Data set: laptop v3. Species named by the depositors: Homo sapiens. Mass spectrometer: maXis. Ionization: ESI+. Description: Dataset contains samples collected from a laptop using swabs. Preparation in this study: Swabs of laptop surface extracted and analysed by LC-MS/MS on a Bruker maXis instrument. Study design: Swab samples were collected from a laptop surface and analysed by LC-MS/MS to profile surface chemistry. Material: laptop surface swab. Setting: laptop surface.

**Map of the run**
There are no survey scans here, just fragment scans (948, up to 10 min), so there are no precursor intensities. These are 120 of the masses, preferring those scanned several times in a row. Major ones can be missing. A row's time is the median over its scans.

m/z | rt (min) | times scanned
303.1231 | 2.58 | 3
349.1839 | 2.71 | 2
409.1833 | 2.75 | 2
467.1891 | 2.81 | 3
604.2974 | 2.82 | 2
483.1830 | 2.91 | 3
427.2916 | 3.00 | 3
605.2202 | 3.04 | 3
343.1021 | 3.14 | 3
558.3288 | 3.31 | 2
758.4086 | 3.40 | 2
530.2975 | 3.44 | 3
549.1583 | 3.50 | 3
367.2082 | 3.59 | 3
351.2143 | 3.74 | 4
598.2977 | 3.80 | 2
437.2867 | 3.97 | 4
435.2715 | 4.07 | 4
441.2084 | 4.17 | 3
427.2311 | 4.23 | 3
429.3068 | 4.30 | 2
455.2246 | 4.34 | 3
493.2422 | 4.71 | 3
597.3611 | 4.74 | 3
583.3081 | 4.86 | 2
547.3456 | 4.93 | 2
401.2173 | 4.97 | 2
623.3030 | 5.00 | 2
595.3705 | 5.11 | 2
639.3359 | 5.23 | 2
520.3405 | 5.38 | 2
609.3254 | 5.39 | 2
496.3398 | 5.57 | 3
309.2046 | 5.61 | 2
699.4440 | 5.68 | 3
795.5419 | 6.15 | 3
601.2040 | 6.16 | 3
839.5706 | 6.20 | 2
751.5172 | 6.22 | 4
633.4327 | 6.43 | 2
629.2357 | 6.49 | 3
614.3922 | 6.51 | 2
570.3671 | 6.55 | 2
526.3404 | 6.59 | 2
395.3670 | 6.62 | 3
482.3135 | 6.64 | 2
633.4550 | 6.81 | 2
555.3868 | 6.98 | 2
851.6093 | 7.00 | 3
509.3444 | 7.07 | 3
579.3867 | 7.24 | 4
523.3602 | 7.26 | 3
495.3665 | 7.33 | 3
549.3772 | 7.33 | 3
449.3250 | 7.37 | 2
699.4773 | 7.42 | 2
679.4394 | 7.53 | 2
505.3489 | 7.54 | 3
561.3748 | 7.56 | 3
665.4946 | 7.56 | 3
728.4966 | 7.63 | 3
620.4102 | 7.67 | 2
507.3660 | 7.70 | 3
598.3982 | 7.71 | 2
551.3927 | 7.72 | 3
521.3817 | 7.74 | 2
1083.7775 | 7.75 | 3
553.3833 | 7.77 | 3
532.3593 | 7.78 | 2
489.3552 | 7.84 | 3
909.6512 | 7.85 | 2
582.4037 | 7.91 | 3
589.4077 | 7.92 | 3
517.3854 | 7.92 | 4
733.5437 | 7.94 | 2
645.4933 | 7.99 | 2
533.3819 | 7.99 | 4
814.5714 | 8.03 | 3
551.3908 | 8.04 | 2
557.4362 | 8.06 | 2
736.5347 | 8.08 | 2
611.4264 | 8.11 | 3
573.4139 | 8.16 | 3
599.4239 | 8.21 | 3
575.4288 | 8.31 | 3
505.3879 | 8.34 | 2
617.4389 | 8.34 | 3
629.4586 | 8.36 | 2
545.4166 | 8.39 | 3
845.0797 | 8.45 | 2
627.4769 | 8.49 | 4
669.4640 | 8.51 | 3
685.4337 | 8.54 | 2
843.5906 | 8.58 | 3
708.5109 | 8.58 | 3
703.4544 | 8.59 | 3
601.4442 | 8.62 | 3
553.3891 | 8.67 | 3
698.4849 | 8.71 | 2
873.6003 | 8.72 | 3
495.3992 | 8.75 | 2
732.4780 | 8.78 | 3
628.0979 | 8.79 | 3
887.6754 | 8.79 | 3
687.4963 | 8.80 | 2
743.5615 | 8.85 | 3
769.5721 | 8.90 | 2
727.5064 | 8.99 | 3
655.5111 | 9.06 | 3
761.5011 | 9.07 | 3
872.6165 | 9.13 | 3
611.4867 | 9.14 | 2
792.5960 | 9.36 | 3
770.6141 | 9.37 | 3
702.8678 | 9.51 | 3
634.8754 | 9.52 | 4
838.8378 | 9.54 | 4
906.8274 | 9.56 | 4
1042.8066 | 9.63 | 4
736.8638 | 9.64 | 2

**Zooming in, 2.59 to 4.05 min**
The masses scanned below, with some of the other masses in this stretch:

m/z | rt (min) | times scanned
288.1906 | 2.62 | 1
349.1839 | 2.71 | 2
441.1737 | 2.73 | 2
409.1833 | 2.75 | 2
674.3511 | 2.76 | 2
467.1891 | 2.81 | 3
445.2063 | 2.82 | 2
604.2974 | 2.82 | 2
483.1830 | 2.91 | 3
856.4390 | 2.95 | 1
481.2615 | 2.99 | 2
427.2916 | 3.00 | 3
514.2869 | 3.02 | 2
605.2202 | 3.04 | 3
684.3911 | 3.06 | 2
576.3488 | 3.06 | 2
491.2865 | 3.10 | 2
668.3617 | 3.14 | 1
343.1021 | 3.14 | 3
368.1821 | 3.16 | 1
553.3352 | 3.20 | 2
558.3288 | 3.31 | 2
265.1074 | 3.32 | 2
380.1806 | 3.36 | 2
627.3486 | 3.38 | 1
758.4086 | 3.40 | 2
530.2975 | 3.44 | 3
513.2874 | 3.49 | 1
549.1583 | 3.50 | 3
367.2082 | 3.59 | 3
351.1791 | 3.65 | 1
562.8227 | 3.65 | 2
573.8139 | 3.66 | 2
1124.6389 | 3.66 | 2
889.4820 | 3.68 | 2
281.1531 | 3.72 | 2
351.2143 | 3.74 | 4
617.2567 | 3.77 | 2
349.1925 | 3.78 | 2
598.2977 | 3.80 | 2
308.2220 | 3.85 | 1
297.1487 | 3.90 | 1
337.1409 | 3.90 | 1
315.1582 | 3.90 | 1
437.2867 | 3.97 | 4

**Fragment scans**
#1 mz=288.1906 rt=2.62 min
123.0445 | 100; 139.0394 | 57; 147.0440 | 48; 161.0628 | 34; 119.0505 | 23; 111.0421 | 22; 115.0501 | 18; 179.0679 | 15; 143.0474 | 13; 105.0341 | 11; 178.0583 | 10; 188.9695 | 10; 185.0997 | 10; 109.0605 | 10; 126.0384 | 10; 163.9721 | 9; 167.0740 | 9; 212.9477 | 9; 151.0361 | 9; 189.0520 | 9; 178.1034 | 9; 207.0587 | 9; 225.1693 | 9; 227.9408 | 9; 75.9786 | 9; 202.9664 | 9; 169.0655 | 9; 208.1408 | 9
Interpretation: Small ions: 115.0501 C4H7N2O2+.

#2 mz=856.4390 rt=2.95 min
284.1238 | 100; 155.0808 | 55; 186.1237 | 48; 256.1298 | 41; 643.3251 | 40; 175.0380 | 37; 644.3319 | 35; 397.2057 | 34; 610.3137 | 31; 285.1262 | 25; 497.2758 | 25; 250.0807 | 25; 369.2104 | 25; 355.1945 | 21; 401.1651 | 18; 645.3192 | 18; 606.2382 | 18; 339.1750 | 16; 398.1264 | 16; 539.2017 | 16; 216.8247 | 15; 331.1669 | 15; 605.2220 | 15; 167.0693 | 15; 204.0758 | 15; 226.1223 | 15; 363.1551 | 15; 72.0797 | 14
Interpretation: Small ions: 72.0797 C4H10N+.

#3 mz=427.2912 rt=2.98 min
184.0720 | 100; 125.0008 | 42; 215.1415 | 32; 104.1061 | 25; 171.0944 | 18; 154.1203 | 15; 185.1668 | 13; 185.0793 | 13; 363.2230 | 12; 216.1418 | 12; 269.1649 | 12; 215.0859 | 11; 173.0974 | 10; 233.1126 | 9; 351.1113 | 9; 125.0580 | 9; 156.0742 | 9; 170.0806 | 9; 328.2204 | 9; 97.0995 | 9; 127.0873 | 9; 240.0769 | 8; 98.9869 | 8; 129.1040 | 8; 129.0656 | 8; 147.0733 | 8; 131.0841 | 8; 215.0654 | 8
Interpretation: Small ions: 129.0656 C5H9N2O2+, 127.0873 C6H11N2O+, 104.1061 C5H14NO+. Possible markers: 104.1061 (choline).

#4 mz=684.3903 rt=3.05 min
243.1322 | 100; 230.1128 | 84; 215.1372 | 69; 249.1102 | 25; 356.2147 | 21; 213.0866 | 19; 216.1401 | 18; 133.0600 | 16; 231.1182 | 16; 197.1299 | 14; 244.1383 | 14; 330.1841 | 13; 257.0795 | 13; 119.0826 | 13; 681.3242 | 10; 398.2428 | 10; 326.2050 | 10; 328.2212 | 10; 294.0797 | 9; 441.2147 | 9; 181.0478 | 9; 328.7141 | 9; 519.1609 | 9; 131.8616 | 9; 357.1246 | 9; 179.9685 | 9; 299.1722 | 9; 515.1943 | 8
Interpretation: C31H54N7O10+; most likely C31H53N7O10 as [M+H]+. No structure assigned. This scan alone may not settle the call. (p = 0.87).
Peak formulas, by exact mass: 133.0600 C4H9N2O3+; 213.0866 C9H13N2O4+; 230.1128 C9H16N3O4+; 249.1102 C10H13N6O2+; 299.1722 C13H23N4O4+; 330.1841 C23H24NO+; 356.2147 C12H30N5O7+; 398.2428 C23H32N3O3+

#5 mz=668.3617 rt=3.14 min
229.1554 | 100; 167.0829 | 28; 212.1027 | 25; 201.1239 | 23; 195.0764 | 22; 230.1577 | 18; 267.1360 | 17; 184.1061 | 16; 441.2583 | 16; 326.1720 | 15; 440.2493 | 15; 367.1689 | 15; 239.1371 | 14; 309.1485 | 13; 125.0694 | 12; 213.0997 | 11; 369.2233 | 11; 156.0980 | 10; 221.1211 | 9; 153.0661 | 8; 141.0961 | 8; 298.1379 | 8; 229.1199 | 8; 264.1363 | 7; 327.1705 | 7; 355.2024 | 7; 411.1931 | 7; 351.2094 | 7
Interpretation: C30H50N7O10+; most likely C30H49N7O10 as [M+H]+. No structure assigned. (p = 0.91).
Peak formulas, by exact mass: 153.0661 C7H9N2O2+; 184.1061 C6H12N6O+•; 195.0764 C9H11N2O3+; 201.1239 C9H17N2O3+; 212.1027 C9H14N3O3+; 229.1199 C11H13N6+; 229.1554 C11H21N2O3+; 267.1360 C14H15N6+; 309.1485 C20H21O3+; 327.1705 C19H23N2O3+; 355.2024 C21H27N2O3+

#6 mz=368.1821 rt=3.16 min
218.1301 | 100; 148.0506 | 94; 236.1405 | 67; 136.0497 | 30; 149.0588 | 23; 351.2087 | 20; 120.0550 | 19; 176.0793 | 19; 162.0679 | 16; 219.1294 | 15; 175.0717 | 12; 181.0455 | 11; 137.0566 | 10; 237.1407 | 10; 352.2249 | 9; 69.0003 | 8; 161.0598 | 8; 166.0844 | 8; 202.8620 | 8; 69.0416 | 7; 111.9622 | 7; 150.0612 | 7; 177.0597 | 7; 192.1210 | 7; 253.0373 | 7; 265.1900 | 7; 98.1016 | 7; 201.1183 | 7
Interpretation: C17H26N3O6+; most likely C17H25N3O6 as [M+H]+. No structure assigned. (p = 0.94). Likely class: Pyrimidine nucleosides.
Peak formulas, by exact mass: 120.0550 C6H6N3+; 136.0497 C6H6N3O+; 137.0566 C3H9N2O4+; 148.0506 C7H6N3O+; 149.0588 C9H9O2+; 161.0598 C10H9O2+; 162.0679 C10H10O2+•; 175.0717 C6H11N2O4+; 181.0455 C4H9N2O6+; 265.1900 C15H25N2O2+
Candidates for C17H25N3O6 [M+H]+, with the chance of each: CCCCCC(O)c1cnc2ccn(C3OC(CO)C(O)C3O)c(=O)n12 (in silico): 0.10; something else: 0.90

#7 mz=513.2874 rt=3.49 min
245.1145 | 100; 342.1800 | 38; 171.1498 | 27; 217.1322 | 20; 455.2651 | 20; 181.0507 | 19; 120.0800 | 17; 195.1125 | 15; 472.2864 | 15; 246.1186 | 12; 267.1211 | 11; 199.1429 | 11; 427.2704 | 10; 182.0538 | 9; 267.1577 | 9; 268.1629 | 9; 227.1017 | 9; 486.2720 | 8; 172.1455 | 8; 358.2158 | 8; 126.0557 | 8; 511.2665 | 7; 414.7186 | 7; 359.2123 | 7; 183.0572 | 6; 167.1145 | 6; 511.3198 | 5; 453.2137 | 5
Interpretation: Small ions: 171.1498 C9H19N2O+, 126.0557 C6H8NO2+, 120.0800 C8H10N+. Possible markers: 120.0800 (phenylalanine immonium).

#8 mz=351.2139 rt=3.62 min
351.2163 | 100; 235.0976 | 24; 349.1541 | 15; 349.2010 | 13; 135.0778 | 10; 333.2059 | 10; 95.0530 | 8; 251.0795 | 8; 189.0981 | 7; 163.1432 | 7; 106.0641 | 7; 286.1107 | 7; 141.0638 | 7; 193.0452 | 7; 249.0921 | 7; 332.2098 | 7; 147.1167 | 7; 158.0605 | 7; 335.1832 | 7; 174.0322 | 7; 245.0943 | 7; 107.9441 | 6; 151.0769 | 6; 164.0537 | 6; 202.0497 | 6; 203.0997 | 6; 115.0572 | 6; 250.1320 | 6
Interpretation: Small ions: 163.1432 C7H19N2O2+, 147.1167 C11H15+.

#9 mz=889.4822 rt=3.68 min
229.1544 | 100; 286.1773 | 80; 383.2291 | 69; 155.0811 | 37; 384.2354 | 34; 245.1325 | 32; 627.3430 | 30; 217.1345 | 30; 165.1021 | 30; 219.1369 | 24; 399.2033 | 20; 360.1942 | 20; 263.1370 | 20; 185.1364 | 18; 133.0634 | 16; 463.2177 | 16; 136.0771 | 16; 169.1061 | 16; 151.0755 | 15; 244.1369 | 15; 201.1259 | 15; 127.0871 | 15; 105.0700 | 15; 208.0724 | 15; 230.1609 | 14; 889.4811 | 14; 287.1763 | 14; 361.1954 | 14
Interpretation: Ion formula probably C46H65N8O10+. (p = 0.81).
Peak formulas, by exact mass: 105.0700 C8H9+; 127.0871 C6H11N2O+; 133.0634 C7H7N3+•; 151.0755 C9H11O2+; 155.0811 C7H11N2O2+; 165.1021 C9H13N2O+; 201.1259 C12H15N3+•; 208.0724 C9H10N3O3+; 217.1345 C13H17N2O+; 219.1369 C14H19O2+; 229.1544 C11H21N2O3+; 230.1609 C9H20N5O2+; 263.1370 C10H15N8O+; 287.1763 C17H23N2O2+; 889.4811 C46H65N8O10+ precursor
Candidates for C46H64N8O10 [M+H]+, with the chance of each: CCC(C)C(NC(=O)C1CCCN1C(=O)CNC(=O)C1CCCN1C(=O)C(Cc1ccccc1)NC(=O)C1CCCN1C(=O)C(Cc1ccc(O)cc1)NC(=O)C(N)C(C)C)C(=O)O: 0.14; Nostophycin, CCC(C)C1NC(=O)C(Cc2ccccc2)NC(=O)C2CCCN2C(=O)CNC(=O)C(CCC(N)=O)NC(=O)C(O)C(CC(O)CCCc2ccccc2)NC(=O)C2CCCN2C1=O: 0.08; CCC(C)C(NC(=O)C1CCCN1C(=O)C1CCCN1C(=O)CN)C(=O)NC(C(=O)N1CCCC1C(=O)NC(Cc1ccc(O)cc1)C(=O)NC(Cc1ccccc1)C(=O)O)C(C)C: 0.04; something else: 0.74

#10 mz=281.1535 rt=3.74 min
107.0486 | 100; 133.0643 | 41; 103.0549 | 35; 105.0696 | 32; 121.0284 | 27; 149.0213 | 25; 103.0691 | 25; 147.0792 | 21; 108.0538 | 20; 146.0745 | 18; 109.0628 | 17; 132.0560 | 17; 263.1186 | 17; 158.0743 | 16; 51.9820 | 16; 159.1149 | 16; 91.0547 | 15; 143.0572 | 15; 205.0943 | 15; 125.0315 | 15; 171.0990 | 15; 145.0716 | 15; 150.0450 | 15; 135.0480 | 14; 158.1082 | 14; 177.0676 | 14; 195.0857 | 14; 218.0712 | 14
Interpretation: Composition C19H21O2+; not identified further. Much of the strong signal is not assigned to this ion.

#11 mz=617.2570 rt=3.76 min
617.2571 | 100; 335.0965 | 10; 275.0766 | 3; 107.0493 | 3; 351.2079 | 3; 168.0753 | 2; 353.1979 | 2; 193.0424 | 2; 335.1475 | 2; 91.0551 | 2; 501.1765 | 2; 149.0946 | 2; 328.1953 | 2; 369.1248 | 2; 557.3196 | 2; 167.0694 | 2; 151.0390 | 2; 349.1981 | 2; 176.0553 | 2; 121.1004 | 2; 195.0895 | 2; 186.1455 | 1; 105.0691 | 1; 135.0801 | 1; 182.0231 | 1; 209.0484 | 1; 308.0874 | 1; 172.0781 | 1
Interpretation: Ion formula probably C30H42NaO12+. (p = 0.82).
Peak formulas, by exact mass: 91.0551 C7H7+; 105.0691 C8H9+; 107.0493 C7H7O+; 121.1004 C9H13+; 135.0801 C9H11O+; 149.0946 C8H14NaO+; 151.0390 C8H7O3+; 167.0694 C9H11O3+; 275.0766 C11H15O8+; 349.1981 C18H30NaO5+; 353.1979 C19H29O6+; 617.2571 C30H42NaO12+ precursor

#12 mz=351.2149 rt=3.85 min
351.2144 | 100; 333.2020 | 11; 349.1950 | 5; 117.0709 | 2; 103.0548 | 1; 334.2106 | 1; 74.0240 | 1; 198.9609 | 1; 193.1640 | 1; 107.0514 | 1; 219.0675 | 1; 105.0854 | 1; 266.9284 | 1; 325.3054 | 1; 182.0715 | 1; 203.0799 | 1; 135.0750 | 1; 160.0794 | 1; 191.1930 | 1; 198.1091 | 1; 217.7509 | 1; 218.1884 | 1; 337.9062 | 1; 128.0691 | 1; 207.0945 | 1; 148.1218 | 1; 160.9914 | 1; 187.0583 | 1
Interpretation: Small ions: 103.0548 C8H7+, 74.0240 C2H4NO2+.

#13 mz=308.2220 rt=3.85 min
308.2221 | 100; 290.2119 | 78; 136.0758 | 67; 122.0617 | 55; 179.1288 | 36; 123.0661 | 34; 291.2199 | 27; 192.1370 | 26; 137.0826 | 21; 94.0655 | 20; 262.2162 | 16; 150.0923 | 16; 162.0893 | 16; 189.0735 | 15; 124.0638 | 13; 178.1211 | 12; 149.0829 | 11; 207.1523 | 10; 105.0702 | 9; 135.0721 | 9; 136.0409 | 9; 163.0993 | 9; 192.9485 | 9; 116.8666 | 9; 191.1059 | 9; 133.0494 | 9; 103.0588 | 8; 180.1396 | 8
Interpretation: C18H30NO3+; most likely C18H29NO3 as [M+H]+. No structure assigned.

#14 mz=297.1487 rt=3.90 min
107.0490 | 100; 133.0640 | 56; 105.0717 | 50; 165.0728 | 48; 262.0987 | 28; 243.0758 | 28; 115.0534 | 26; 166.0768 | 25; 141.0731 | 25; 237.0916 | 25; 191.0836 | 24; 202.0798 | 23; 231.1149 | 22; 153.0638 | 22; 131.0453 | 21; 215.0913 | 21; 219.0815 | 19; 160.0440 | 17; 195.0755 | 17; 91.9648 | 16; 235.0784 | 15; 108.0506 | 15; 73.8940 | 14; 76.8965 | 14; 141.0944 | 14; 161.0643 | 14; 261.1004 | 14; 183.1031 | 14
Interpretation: C19H21O3+; most likely C19H20O3 as [M+H]+. No structure assigned. Much of the strong signal is not assigned to this ion.

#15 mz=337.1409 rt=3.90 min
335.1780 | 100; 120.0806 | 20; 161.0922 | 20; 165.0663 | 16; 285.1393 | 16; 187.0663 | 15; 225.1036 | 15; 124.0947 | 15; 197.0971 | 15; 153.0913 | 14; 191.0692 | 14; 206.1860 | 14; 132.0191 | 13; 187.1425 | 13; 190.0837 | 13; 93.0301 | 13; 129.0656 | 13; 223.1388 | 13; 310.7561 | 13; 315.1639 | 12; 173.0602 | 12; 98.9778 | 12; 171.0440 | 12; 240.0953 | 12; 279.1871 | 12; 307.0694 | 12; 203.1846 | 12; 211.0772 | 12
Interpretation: Small ions: 129.0656 C5H9N2O2+, 120.0806 C8H10N+. Possible markers: 120.0806 (phenylalanine immonium).

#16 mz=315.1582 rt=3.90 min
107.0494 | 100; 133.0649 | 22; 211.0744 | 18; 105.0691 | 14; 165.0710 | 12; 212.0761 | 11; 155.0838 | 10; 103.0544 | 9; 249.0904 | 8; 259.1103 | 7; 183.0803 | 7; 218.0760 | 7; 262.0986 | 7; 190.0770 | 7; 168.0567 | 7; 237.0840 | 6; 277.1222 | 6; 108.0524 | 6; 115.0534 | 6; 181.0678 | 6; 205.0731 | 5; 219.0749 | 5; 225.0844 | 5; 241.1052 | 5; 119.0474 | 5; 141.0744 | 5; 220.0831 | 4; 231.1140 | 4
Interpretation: C19H23O4+; most likely C19H22O4 as [M+H]+. No structure assigned. (p = 0.91).
Peak formulas, by exact mass: 103.0544 C8H7+; 105.0691 C8H9+; 107.0494 C7H7O+; 115.0534 C9H7+; 133.0649 C9H9O+; 183.0803 C13H11O+; 211.0744 C14H11O2+; 249.0904 C17H13O2+

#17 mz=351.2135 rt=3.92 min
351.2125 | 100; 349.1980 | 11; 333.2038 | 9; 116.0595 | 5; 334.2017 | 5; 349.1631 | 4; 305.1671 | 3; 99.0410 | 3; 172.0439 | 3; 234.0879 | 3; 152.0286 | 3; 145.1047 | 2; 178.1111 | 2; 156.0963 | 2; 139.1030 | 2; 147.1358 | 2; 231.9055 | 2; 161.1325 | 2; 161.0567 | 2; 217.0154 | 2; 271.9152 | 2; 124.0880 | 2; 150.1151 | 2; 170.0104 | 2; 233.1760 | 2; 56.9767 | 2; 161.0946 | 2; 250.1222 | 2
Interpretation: Ion formula probably C18H32NaO5+. The call may need more than this one scan.

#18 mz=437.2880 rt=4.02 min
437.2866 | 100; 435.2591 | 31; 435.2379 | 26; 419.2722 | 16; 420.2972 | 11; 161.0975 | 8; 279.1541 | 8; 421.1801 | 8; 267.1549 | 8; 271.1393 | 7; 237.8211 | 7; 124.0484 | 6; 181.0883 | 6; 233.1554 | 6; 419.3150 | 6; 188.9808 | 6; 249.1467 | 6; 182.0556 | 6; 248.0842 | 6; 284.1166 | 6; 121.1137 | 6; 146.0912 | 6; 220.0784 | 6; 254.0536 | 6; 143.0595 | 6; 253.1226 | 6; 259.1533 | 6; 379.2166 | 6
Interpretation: Small ions: 143.0595 C9H7N2+.

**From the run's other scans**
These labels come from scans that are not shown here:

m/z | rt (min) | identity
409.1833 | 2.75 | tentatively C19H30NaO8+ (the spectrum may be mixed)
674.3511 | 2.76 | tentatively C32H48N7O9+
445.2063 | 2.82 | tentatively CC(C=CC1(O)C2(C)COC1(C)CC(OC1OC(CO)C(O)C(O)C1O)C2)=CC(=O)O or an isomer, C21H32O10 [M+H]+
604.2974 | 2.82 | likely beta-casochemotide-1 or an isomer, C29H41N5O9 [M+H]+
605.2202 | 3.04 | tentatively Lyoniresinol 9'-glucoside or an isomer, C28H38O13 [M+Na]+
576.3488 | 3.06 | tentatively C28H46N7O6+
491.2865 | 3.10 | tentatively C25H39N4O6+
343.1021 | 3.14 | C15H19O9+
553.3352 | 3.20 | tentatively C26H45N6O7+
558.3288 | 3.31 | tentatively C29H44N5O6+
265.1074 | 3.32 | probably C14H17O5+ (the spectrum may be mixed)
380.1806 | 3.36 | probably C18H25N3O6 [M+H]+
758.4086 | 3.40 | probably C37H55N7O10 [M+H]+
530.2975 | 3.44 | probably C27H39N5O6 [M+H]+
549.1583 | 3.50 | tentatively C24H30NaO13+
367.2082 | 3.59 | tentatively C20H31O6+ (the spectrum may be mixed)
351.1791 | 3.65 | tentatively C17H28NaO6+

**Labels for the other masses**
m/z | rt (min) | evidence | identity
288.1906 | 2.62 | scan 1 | unknown
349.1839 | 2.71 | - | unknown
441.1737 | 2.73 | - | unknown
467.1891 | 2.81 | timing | probably [M+Na]+ of the molecule that gives 445.2063 (C21H32O10)
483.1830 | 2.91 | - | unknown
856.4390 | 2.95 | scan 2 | unknown
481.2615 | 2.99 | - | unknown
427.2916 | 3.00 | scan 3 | unknown
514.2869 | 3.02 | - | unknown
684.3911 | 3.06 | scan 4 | probably C31H53N7O10 [M+H]+
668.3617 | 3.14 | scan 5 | probably C30H49N7O10 [M+H]+
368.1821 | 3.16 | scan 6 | probably C17H25N3O6 [M+H]+
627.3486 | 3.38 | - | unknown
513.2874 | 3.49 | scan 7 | unknown
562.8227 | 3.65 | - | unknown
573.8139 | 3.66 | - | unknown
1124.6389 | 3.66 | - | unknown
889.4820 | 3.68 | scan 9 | tentatively C46H65N8O10+
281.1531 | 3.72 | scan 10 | probably C19H21O2+ (the spectrum may be mixed)
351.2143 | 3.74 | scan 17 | tentatively C18H32NaO5+
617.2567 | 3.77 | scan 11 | tentatively C30H42NaO12+
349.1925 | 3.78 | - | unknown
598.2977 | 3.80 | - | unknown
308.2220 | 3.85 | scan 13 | probably C18H29NO3 [M+H]+
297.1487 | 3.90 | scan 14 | probably C19H20O3 [M+H]+ (the spectrum may be mixed)
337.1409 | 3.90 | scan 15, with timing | probably [M+Na]+ of the molecule that gives 315.1582 (C19H22O4)
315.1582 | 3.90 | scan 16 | probably C19H22O4 [M+H]+
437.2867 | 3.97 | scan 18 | unknown

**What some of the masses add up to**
- At 2.82 min, 2 masses probably come from one molecule, tentatively CC(C=CC1(O)C2(C)COC1(C)CC(OC1OC(CO)C(O)C(O)C1O)C2)=CC(=O)O or an isomer (C21H32O10): 445.2063 [M+H]+ and 467.1891 [M+Na]+.
- At 3.90 min, 2 masses probably come from one molecule, C19H22O4: 315.1582 [M+H]+ and 337.1409 [M+Na]+.